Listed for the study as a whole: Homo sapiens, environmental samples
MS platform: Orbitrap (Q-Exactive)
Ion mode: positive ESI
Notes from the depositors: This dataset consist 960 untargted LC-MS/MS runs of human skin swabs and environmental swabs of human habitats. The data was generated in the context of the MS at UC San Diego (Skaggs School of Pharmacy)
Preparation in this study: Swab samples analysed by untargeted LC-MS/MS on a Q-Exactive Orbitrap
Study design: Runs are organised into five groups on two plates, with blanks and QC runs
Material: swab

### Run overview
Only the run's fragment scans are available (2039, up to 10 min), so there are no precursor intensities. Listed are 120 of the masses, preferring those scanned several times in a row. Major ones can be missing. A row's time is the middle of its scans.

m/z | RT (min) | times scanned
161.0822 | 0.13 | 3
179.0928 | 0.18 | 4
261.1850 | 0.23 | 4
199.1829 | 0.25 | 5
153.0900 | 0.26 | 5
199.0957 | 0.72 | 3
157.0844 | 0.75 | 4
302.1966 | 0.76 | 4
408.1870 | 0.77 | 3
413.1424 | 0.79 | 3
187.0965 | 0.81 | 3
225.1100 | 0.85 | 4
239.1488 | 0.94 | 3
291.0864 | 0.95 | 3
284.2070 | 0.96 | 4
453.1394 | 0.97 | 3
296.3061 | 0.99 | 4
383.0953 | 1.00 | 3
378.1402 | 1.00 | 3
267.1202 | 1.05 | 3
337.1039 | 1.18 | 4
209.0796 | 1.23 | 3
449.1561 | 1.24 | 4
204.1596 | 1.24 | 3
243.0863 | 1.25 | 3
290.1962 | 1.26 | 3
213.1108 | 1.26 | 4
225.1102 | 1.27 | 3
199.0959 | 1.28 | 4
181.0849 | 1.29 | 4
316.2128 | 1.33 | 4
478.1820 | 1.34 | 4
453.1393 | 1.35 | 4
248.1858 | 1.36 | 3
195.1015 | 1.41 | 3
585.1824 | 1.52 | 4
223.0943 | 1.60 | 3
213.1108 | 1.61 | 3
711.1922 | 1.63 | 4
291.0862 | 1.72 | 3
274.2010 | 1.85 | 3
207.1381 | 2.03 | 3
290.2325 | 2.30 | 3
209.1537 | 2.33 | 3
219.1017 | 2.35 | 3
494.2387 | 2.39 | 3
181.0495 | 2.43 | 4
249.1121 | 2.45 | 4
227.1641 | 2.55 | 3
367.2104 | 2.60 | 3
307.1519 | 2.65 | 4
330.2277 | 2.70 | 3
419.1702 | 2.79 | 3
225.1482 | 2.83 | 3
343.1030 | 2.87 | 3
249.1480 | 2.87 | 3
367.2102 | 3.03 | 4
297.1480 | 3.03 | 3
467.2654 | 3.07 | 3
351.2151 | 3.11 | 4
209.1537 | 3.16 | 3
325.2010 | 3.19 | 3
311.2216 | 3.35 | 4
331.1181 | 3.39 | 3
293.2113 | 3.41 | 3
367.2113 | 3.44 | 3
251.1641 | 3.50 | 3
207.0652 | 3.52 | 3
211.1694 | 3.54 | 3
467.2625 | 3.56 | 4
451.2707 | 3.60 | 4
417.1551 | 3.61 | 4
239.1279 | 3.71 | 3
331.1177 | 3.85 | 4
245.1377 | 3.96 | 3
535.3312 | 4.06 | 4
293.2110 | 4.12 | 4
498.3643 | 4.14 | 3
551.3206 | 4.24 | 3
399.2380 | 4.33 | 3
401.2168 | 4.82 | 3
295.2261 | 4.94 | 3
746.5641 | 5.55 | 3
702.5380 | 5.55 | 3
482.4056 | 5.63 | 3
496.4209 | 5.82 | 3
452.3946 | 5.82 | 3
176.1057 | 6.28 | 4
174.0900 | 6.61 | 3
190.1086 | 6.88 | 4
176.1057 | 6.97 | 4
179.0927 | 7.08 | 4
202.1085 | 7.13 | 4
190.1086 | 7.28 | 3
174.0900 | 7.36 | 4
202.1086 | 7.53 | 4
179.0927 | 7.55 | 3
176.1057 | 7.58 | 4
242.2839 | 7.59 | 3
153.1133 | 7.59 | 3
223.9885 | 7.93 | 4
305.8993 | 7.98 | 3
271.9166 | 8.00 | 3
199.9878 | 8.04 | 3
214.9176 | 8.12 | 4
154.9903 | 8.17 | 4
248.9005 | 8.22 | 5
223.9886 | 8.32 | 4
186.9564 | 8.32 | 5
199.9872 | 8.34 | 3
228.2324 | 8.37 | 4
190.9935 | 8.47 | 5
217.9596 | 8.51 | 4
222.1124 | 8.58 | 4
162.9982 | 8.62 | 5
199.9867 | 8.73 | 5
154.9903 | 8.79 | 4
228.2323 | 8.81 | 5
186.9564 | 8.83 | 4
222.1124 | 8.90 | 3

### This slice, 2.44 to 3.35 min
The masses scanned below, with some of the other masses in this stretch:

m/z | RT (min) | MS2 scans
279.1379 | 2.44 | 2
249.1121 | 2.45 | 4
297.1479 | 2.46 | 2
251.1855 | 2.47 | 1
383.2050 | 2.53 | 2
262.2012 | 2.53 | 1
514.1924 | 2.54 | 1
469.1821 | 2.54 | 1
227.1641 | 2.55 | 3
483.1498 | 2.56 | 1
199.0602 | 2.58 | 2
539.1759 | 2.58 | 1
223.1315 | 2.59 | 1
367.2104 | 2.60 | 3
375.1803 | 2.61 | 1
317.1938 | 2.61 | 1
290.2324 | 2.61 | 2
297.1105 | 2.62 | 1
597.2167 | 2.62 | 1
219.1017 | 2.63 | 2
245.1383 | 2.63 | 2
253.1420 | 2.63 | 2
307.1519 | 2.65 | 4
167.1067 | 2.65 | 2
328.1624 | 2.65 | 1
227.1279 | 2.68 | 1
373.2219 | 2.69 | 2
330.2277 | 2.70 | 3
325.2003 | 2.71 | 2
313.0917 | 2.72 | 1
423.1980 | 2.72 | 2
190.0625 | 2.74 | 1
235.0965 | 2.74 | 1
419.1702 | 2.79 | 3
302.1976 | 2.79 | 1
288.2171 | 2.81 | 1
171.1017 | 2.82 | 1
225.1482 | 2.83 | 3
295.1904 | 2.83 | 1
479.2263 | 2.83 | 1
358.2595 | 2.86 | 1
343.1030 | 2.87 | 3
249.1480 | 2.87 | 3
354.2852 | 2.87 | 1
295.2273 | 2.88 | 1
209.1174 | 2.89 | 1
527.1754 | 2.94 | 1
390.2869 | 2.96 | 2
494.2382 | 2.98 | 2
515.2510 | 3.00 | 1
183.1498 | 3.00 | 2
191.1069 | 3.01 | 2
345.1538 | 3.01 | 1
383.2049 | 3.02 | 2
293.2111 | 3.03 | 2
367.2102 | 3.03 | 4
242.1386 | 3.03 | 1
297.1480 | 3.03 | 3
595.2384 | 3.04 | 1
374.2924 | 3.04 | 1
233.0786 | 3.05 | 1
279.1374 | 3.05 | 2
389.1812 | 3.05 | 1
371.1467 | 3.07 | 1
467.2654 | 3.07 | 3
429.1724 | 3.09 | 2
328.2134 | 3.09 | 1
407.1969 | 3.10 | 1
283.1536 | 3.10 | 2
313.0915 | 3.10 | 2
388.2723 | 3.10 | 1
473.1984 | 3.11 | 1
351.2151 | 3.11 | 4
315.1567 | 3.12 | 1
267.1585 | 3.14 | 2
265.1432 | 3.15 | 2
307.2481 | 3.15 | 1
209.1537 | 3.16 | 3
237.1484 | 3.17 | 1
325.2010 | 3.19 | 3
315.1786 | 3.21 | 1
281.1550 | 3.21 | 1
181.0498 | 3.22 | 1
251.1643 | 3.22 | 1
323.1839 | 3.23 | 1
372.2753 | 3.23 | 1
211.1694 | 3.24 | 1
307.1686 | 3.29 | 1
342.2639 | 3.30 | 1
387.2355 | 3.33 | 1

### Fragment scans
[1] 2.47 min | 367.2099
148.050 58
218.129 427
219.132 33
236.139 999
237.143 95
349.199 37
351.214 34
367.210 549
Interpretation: Tentatively delta14-9-PhytoF, CCC(O)C=CC(O)C1CC(O)C(CCCCCCCC(=O)O)O1 or a related isomer (C18H32O6, [M+Na]+). This scan alone may not settle the call.
Structure candidates for C18H32O6 [M+Na]+, most likely first:
  delta14-9-PhytoF, CCC(O)C=CC(O)C1CC(O)C(CCCCCCCC(=O)O)O1, p=0.12
  delta10-13-PhytoF, CCC1OC(C(O)C=CC(O)CCCCCCCC(=O)O)CC1O, p=0.05
  delta14-10-PhytoF, CCC(O)C=CC1OC(C(O)CCCCCCCC(=O)O)CC1O, p=0.05
  FA 18:2+4O, CCC(O)C1CC(O)C(C=CC(O)CCCCCCCC(=O)O)O1, p=0.05
  CCC(O)C1CC(O)C(CC=CCC(O)CCCCCC(=O)O)O1, p=0.04
  none of these, p=0.69

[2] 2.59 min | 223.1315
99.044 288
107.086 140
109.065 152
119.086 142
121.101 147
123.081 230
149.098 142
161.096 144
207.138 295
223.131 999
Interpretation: Small ions: 121.101 C9H13+, 119.086 C9H11+, 109.065 C7H9O+, 107.086 C8H11+, 99.044 C5H7O2+. No confident formula. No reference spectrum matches.

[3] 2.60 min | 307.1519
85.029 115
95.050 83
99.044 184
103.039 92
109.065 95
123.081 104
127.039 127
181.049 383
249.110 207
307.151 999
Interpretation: C15H24NaO5+; most likely C15H24O5 as [M+Na]+. No structure assigned.
Annotated peaks:
  85.029 C4H5O2+
  95.050 C6H7O+
  99.044 C5H7O2+
  103.039 C4H7O3+
  109.065 C7H9O+
  127.039 C6H7O3+
  181.049 C9H9O4+
  249.110 C12H18NaO4+ loss of C3H6O
  307.151 C15H24NaO5+ (precursor)

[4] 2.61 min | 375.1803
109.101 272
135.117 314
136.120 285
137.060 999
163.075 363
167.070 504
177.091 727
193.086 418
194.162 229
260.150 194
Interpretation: C21H27O6+; most likely C21H26O6 as [M+H]+. No structure assigned.
Annotated peaks:
  109.101 C8H13+
  135.117 C10H15+
  137.060 C8H9O2+
  163.075 C10H11O2+
  167.070 C9H11O3+
  177.091 C11H13O2+
  193.086 C11H13O3+
Structure candidates, most likely first:
  Hexahydrocurcumin, COc1cc(CCC(=O)CC(O)CCc2ccc(O)c(OC)c2)ccc1O as [M+H]+, p=0.37
  C=CCc1cc(OC)c(OC(C)C(O)c2ccc(O)c(OC)c2)c(OC)c1 as [M+H]+, p=0.07
  COc1cc(CC(CO)C(CO)Cc2cc(OC)c(O)c(OC)c2)ccc1O as [M+H-H2O]+, p=0.06
  none of these, p=0.50

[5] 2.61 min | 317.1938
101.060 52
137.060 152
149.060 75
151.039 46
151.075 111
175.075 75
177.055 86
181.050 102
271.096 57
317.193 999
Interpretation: Tentative composition C14H30NaO6+. This ion alone may not settle the call.

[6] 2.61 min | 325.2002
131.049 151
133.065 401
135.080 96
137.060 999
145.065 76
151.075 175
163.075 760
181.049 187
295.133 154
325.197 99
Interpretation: Tentative composition C18H29O5+. This scan alone may not settle the call.
Annotated peaks:
  131.049 C9H7O+
  133.065 C9H9O+
  137.060 C8H9O2+
  145.065 C10H9O+
  151.075 C9H11O2+
  163.075 C10H11O2+
  181.049 C9H9O4+

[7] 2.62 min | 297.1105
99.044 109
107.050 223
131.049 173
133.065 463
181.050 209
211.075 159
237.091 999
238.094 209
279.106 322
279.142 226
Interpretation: Tentative composition C18H17O4+.
Annotated peaks:
  99.044 C5H7O2+
  107.050 C7H7O+
  131.049 C9H7O+
  133.065 C9H9O+
  181.050 C9H9O4+
  211.075 C14H11O2+ loss of C4H6O2
  237.091 C16H13O2+ loss of C2H4O2
Structure candidates for C18H16O4 [M+H]+, most likely first:
  O=C1CCc2ccc(O)c(c2)Oc2ccc(cc2)C=CCO1, p=0.38
  none of these, p=0.62

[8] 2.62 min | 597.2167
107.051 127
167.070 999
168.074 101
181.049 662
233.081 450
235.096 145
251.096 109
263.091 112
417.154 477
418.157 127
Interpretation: Tentatively COc1cc(C(=O)C2COC(c3cc(OC)c(OC4OC(CO)C(O)C(O)C4O)c(OC)c3)C2CO)cc(OC)c1O or a related isomer (C28H36O14, [M+H]+). Class: Lignan glycosides.
Annotated peaks:
  167.070 C9H11O3+
  181.049 C9H9O4+
  233.081 C13H13O4+
  235.096 C13H15O4+
  263.091 C14H15O5+
  417.154 C22H25O8+

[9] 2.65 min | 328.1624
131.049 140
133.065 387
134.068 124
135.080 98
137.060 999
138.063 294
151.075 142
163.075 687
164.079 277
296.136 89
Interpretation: No confident formula. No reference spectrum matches.

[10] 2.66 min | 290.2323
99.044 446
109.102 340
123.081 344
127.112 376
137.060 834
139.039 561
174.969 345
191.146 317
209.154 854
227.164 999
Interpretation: C15H32NO4+; most likely C15H28O4 as [M+NH4]+. No structure assigned. This scan alone may not settle the call.
Annotated peaks:
  99.044 C5H7O2+
  109.102 C8H13+
  127.112 C8H15O+
  137.060 C8H9O2+
  209.154 C13H21O2+
  227.164 C13H23O3+

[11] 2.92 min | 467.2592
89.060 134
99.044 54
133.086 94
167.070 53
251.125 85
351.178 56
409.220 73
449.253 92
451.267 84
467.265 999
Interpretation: Small ions: 133.086 C6H13O3+, 99.044 C5H7O2+, 89.060 C4H9O2+. No confident formula. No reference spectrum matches.

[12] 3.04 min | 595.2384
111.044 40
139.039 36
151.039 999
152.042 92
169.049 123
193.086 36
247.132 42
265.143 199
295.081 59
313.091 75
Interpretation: Tentative composition C29H39O13+.
Annotated peaks:
  111.044 C6H7O2+
  151.039 C8H7O3+
  169.049 C8H9O4+
  247.132 C15H19O3+
  265.143 C15H21O4+
  295.081 C14H15O7+
  313.091 C14H17O8+

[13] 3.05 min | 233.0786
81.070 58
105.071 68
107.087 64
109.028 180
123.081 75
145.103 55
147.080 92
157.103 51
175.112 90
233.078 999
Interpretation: Tentative composition C11H14NaO4+. This scan alone may not settle the call.

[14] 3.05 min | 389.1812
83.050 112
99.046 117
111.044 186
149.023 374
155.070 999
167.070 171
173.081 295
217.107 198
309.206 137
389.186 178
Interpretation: Tentatively 1,4,7,14,17-pentaoxacyclotricosane-8,13,18,23-tetrone, O=C1CCCCC(=O)OCCOC(=O)CCCCC(=O)OCCOCCO1 (C18H28O9, [M+H]+). This scan alone may not settle the call.
Annotated peaks:
  83.050 C5H7O+
  111.044 C6H7O2+
  149.023 C8H5O3+
  155.070 C8H11O3+
  167.070 C9H11O3+
  173.081 C8H13O4+
  217.107 C10H17O5+
Structure candidates for C18H28O9 [M+H]+, most likely first:
  1,4,7,14,17-pentaoxacyclotricosane-8,13,18,23-tetrone, O=C1CCCCC(=O)OCCOC(=O)CCCCC(=O)OCCOCCO1, p=0.60
  none of these, p=0.40

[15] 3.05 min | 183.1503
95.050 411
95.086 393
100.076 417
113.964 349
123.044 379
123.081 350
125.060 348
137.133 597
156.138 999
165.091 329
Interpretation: Small ions: 156.138 C9H18NO+, 137.133 C10H17+, 100.076 C5H10NO+, 95.086 C7H11+, 95.050 C6H7O+. No confident formula. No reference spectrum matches.

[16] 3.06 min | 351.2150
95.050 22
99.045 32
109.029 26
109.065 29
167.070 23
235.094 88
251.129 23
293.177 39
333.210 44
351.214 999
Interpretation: Tentative composition C18H32NaO5+.
Annotated peaks:
  95.050 C6H7O+
  99.045 C5H7O2+
  109.029 C6H5O2+
  109.065 C7H9O+
  167.070 C9H11O3+
  235.094 C11H16NaO4+
  351.214 C18H32NaO5+ (precursor)

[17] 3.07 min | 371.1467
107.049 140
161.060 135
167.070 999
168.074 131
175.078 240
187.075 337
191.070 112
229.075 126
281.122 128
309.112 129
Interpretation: Likely calcium adduct ion: CaC13H28N2O6Na+.

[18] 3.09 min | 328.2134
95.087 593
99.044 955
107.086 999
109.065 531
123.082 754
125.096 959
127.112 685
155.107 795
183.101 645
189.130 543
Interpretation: Tentative composition C17H30NO5+. Possibly formed in the source.
Annotated peaks:
  99.044 C5H7O2+
  107.086 C8H11+
  109.065 C7H9O+
  127.112 C8H15O+
  155.107 C9H15O2+
  183.101 C10H15O3+

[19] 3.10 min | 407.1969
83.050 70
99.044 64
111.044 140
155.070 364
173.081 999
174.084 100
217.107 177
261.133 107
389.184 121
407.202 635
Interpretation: Small ions: 155.070 C8H11O3+, 111.044 C6H7O2+, 99.044 C5H7O2+, 83.050 C5H7O+. Tentative formulas, best first: C16H31N4O6S+, score 0.12. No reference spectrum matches.

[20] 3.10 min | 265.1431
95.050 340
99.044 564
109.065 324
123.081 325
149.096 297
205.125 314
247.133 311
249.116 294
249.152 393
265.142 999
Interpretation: Losses from the precursor: H2O to 247.133. Small ions: 149.096 C10H13O+, 109.065 C7H9O+, 99.044 C5H7O2+, 95.050 C6H7O+. No confident formula. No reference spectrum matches.

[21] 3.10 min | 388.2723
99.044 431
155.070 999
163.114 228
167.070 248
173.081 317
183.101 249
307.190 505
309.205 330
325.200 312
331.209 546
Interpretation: Small ions: 155.070 C8H11O3+, 99.044 C5H7O2+. No confident formula. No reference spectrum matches.

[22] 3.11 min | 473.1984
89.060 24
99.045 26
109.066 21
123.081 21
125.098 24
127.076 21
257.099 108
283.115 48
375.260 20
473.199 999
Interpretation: Tentative composition C20H34NaO11+. This ion alone may not settle the call.

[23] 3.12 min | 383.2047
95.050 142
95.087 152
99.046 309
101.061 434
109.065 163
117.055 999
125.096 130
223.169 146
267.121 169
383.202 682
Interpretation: Tentative composition C18H32NaO7+. This spectrum alone may not be enough to confirm it.
Annotated peaks:
  95.050 C6H7O+
  109.065 C7H9O+
  117.055 C5H9O3+
  223.169 C14H23O2+
  267.121 C12H20NaO5+
  383.202 C18H32NaO7+ (precursor)
Structure candidates for C18H32O7 [M+Na]+, most likely first:
  Tributyl citrate, CCCCOC(=O)CC(O)(CC(=O)OCCCC)C(=O)OCCCC, p=0.43
  none of these, p=0.57

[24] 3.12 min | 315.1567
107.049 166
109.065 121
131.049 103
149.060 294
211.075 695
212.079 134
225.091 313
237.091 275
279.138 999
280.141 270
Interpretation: Composition C17H24NaO4+; not identified further. This ion alone may not settle the call.

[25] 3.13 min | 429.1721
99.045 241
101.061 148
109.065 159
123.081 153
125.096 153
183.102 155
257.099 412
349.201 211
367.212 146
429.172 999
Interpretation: Tentative composition C18H30NaO10+. This scan alone may not settle the call.
Annotated peaks:
  99.045 C5H7O2+
  109.065 C7H9O+
  183.102 C10H15O3+
  257.099 C10H18NaO6+
  429.172 C18H30NaO10+ (precursor)

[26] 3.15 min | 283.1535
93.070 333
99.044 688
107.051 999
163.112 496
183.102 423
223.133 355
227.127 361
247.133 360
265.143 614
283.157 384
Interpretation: C15H23O5+; most likely C15H22O5 as [M+H]+. No structure assigned.
Annotated peaks:
  93.070 C7H9+
  99.044 C5H7O2+
  163.112 C11H15O+
  183.102 C10H15O3+
  223.133 C13H19O3+ loss of C2H4O2
  227.127 C12H19O4+ loss of C3H4O
  247.133 C15H19O3+ loss of 2 H2O
  265.143 C15H21O4+ loss of H2O
  283.157 C15H23O5+ (precursor)

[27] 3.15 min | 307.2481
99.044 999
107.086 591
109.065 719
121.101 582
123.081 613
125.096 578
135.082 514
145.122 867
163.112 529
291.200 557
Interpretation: Tentative formulas, best first: C16H35O5+, score 0.67. If right, neutral C16H34O5, [M+H]+. Assuming C16H35O5+: assigned product ions: 163.112 C11H15O+, 145.122 C8H17O2+, 121.101 C9H13+, 109.065 C7H9O+, 107.086 C8H11+, 99.044 C5H7O2+. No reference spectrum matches.

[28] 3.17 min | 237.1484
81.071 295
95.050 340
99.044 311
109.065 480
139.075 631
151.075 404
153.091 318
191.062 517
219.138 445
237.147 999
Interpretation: C14H21O3+; most likely C14H20O3 as [M+H]+. No structure assigned.
Annotated peaks:
  95.050 C6H7O+
  99.044 C5H7O2+
  109.065 C7H9O+
  139.075 C8H11O2+ loss of C6H10O
  151.075 C9H11O2+ loss of C5H10O
  153.091 C9H13O2+ loss of C5H8O
  219.138 C14H19O2+ loss of H2O
  237.147 C14H21O3+ (precursor)
Structure candidates for C14H20O3 [M+H]+, most likely first:
  CC(=O)C=C(C)C12OOC(C=C1C)CC2(C)C, p=0.10
  none of these, p=0.90

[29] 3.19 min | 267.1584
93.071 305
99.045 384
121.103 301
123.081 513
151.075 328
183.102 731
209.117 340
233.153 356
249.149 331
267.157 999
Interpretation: Losses from the precursor: H2O to 249.149. Tentative formulas, best first: C15H23O4+, score 0.77. Assuming C15H23O4+: assigned ions: 249.149 C15H21O3+, 209.117 C12H17O3+, 183.102 C10H15O3+, 151.075 C9H11O2+, 99.045 C5H7O2+. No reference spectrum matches. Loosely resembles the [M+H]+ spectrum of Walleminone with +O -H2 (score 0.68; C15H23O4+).

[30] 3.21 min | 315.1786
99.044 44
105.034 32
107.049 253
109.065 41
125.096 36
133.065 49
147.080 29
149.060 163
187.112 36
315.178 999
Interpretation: Small ions: 109.065 C7H9O+, 107.049 C7H7O+, 99.044 C5H7O2+. No confident formula. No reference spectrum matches.

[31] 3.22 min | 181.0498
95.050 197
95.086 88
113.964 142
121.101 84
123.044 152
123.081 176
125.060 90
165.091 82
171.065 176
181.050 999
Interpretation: Likely Syringic acid, COc1cc(C(=O)O)cc(OC)c1O or a close isomer (C9H10O5, [M+H-H2O]+).

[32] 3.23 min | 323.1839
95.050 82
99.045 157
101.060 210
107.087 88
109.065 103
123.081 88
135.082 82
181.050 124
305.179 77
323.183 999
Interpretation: Small ions: 109.065 C7H9O+, 101.060 C5H9O2+, 99.045 C5H7O2+, 95.050 C6H7O+. No confident formula. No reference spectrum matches. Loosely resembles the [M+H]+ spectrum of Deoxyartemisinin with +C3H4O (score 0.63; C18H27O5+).

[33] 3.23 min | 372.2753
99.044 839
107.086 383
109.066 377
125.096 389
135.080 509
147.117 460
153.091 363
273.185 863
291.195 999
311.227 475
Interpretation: C20H38NO5+; most likely C20H34O5 as [M+NH4]+. No structure assigned.
Annotated peaks:
  99.044 C5H7O2+
  107.086 C8H11+
  147.117 C11H15+
  153.091 C9H13O2+
  273.185 C18H25O2+
  291.195 C18H27O3+

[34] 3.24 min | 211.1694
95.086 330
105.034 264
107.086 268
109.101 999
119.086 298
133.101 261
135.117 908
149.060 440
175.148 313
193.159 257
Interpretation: C13H23O2+; most likely C13H22O2 as [M+H]+. No structure assigned.
Annotated peaks:
  95.086 C7H11+
  107.086 C8H11+
  109.101 C8H13+
  133.101 C10H13+
  135.117 C10H15+ loss of C3H8O2
  175.148 C13H19+ loss of 2 H2O
  193.159 C13H21O+ loss of H2O

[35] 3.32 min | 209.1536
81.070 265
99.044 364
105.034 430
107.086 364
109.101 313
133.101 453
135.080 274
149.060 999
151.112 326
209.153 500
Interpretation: C13H21O2+; most likely C13H20O2 as [M+H]+. No structure assigned.
Annotated peaks:
  81.070 C6H9+
  99.044 C5H7O2+
  105.034 C7H5O+
  107.086 C8H11+
  109.101 C8H13+
  133.101 C10H13+ loss of C3H8O2
  151.112 C10H15O+ loss of C3H6O
  209.153 C13H21O2+ (precursor)
Structure candidates for C13H20O2 [M+H]+, most likely first:
  CC(=O)C=CC12OC1(C)CCCC2(C)C, p=0.09
  CC1=CC(=O)CC(C)(C)C1C=CC(C)O, p=0.06
  none of these, p=0.85

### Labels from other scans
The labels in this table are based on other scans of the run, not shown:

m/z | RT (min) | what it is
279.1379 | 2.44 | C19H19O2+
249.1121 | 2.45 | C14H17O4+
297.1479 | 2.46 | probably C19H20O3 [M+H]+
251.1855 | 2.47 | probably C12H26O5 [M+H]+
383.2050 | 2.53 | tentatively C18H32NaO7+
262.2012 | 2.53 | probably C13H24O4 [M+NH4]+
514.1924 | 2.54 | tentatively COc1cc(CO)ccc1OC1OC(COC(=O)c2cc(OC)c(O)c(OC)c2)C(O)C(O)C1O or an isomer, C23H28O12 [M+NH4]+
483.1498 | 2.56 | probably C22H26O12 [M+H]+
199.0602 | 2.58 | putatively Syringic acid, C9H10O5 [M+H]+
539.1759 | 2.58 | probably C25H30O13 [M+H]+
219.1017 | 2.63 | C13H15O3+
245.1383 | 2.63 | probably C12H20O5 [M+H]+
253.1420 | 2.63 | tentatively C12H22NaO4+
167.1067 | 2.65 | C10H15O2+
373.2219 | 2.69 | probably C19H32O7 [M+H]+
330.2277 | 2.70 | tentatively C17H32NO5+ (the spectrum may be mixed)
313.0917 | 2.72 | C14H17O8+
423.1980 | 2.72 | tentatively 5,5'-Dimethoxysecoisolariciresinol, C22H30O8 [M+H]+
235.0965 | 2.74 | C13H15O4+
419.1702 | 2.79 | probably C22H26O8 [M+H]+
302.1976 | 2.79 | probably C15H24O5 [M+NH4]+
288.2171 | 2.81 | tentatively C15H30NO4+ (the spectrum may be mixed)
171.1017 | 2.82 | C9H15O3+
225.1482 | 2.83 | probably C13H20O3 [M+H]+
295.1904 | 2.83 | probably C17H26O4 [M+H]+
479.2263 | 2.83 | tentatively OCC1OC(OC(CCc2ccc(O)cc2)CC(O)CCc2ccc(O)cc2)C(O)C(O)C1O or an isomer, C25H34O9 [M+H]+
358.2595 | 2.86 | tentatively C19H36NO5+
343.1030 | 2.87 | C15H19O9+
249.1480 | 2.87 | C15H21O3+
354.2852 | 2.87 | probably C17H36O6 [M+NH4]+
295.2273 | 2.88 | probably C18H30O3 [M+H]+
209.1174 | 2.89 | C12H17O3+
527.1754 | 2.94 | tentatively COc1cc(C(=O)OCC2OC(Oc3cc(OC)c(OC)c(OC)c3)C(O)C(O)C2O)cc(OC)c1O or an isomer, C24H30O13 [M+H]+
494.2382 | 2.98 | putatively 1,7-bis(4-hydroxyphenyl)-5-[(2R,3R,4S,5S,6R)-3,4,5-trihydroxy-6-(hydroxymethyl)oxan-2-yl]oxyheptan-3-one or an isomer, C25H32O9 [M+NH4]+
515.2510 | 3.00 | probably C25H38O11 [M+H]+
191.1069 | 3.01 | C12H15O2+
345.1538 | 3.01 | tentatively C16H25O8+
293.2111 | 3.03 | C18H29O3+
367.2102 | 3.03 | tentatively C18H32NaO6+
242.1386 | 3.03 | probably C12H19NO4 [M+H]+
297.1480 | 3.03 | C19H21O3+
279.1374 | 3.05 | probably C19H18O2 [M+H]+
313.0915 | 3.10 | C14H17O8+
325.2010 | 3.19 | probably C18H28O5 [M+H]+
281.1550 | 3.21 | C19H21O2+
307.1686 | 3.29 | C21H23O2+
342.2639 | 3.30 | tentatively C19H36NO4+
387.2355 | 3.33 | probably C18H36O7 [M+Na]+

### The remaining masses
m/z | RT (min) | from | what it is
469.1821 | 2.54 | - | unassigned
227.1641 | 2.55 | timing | probably [M+H-H2O]+ of the molecule that gives 262.2012 (C13H24O4)
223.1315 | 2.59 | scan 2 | unassigned
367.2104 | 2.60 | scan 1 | tentatively delta14-9-PhytoF or an isomer, C18H32O6 [M+Na]+
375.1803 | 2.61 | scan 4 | probably C21H26O6 [M+H]+
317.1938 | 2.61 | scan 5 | tentatively C14H30NaO6+
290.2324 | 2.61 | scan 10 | probably C15H28O4 [M+NH4]+
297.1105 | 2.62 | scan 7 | tentatively C18H17O4+
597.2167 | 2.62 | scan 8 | tentatively COc1cc(C(=O)C2COC(c3cc(OC)c(OC4OC(CO)C(O)C(O)C4O)c(OC)c3)C2CO)cc(OC)c1O or an isomer, C28H36O14 [M+H]+
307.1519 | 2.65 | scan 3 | probably C15H24O5 [M+Na]+
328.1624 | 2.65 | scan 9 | unassigned
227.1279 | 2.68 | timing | probably [M+H-H2O]+ of the molecule that gives 245.1383 (C12H20O5)
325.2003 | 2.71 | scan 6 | tentatively C18H29O5+
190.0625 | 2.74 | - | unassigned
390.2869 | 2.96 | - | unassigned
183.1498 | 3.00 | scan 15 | unassigned
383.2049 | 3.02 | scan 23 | tentatively C18H32NaO7+
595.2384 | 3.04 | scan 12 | tentatively C29H39O13+
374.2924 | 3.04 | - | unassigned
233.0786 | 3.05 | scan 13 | tentatively C11H14NaO4+
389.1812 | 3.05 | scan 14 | tentatively 1,4,7,14,17-pentaoxacyclotricosane-8,13,18,23-tetrone, C18H28O9 [M+H]+, usually a lab contaminant
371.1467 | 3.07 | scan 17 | probably a calcium adduct ion
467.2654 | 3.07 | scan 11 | unassigned
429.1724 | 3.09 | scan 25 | tentatively C18H30NaO10+
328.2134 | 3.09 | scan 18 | tentatively C17H30NO5+
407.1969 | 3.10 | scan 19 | unassigned
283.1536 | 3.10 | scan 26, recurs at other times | probably C15H22O5 [M+H]+ (perhaps background, or a peak's tail)
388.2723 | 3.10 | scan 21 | unassigned
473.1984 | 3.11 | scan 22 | tentatively C20H34NaO11+
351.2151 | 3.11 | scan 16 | tentatively C18H32NaO5+
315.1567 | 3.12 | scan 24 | probably C17H24NaO4+
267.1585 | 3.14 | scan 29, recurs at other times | unassigned (perhaps background, or a peak's tail)
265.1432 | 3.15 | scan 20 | unassigned
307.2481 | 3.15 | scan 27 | unassigned
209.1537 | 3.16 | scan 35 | probably C13H20O2 [M+H]+
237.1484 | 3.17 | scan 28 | probably C14H20O3 [M+H]+
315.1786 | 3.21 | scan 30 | unassigned
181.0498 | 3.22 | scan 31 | likely Syringic acid or an isomer, C9H10O5 [M+H-H2O]+
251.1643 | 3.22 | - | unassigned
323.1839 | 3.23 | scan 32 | unassigned
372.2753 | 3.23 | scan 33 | probably C20H34O5 [M+NH4]+
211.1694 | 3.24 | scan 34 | probably C13H22O2 [M+H]+

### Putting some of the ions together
- At 2.53 min, 2 masses probably come from one molecule, C13H24O4: 262.2012 [M+NH4]+ and 227.1641 [M+H-H2O]+.
- At 2.63 min, 2 masses probably come from one molecule, C12H20O5: 245.1383 [M+H]+ and 227.1279 [M+H-H2O]+.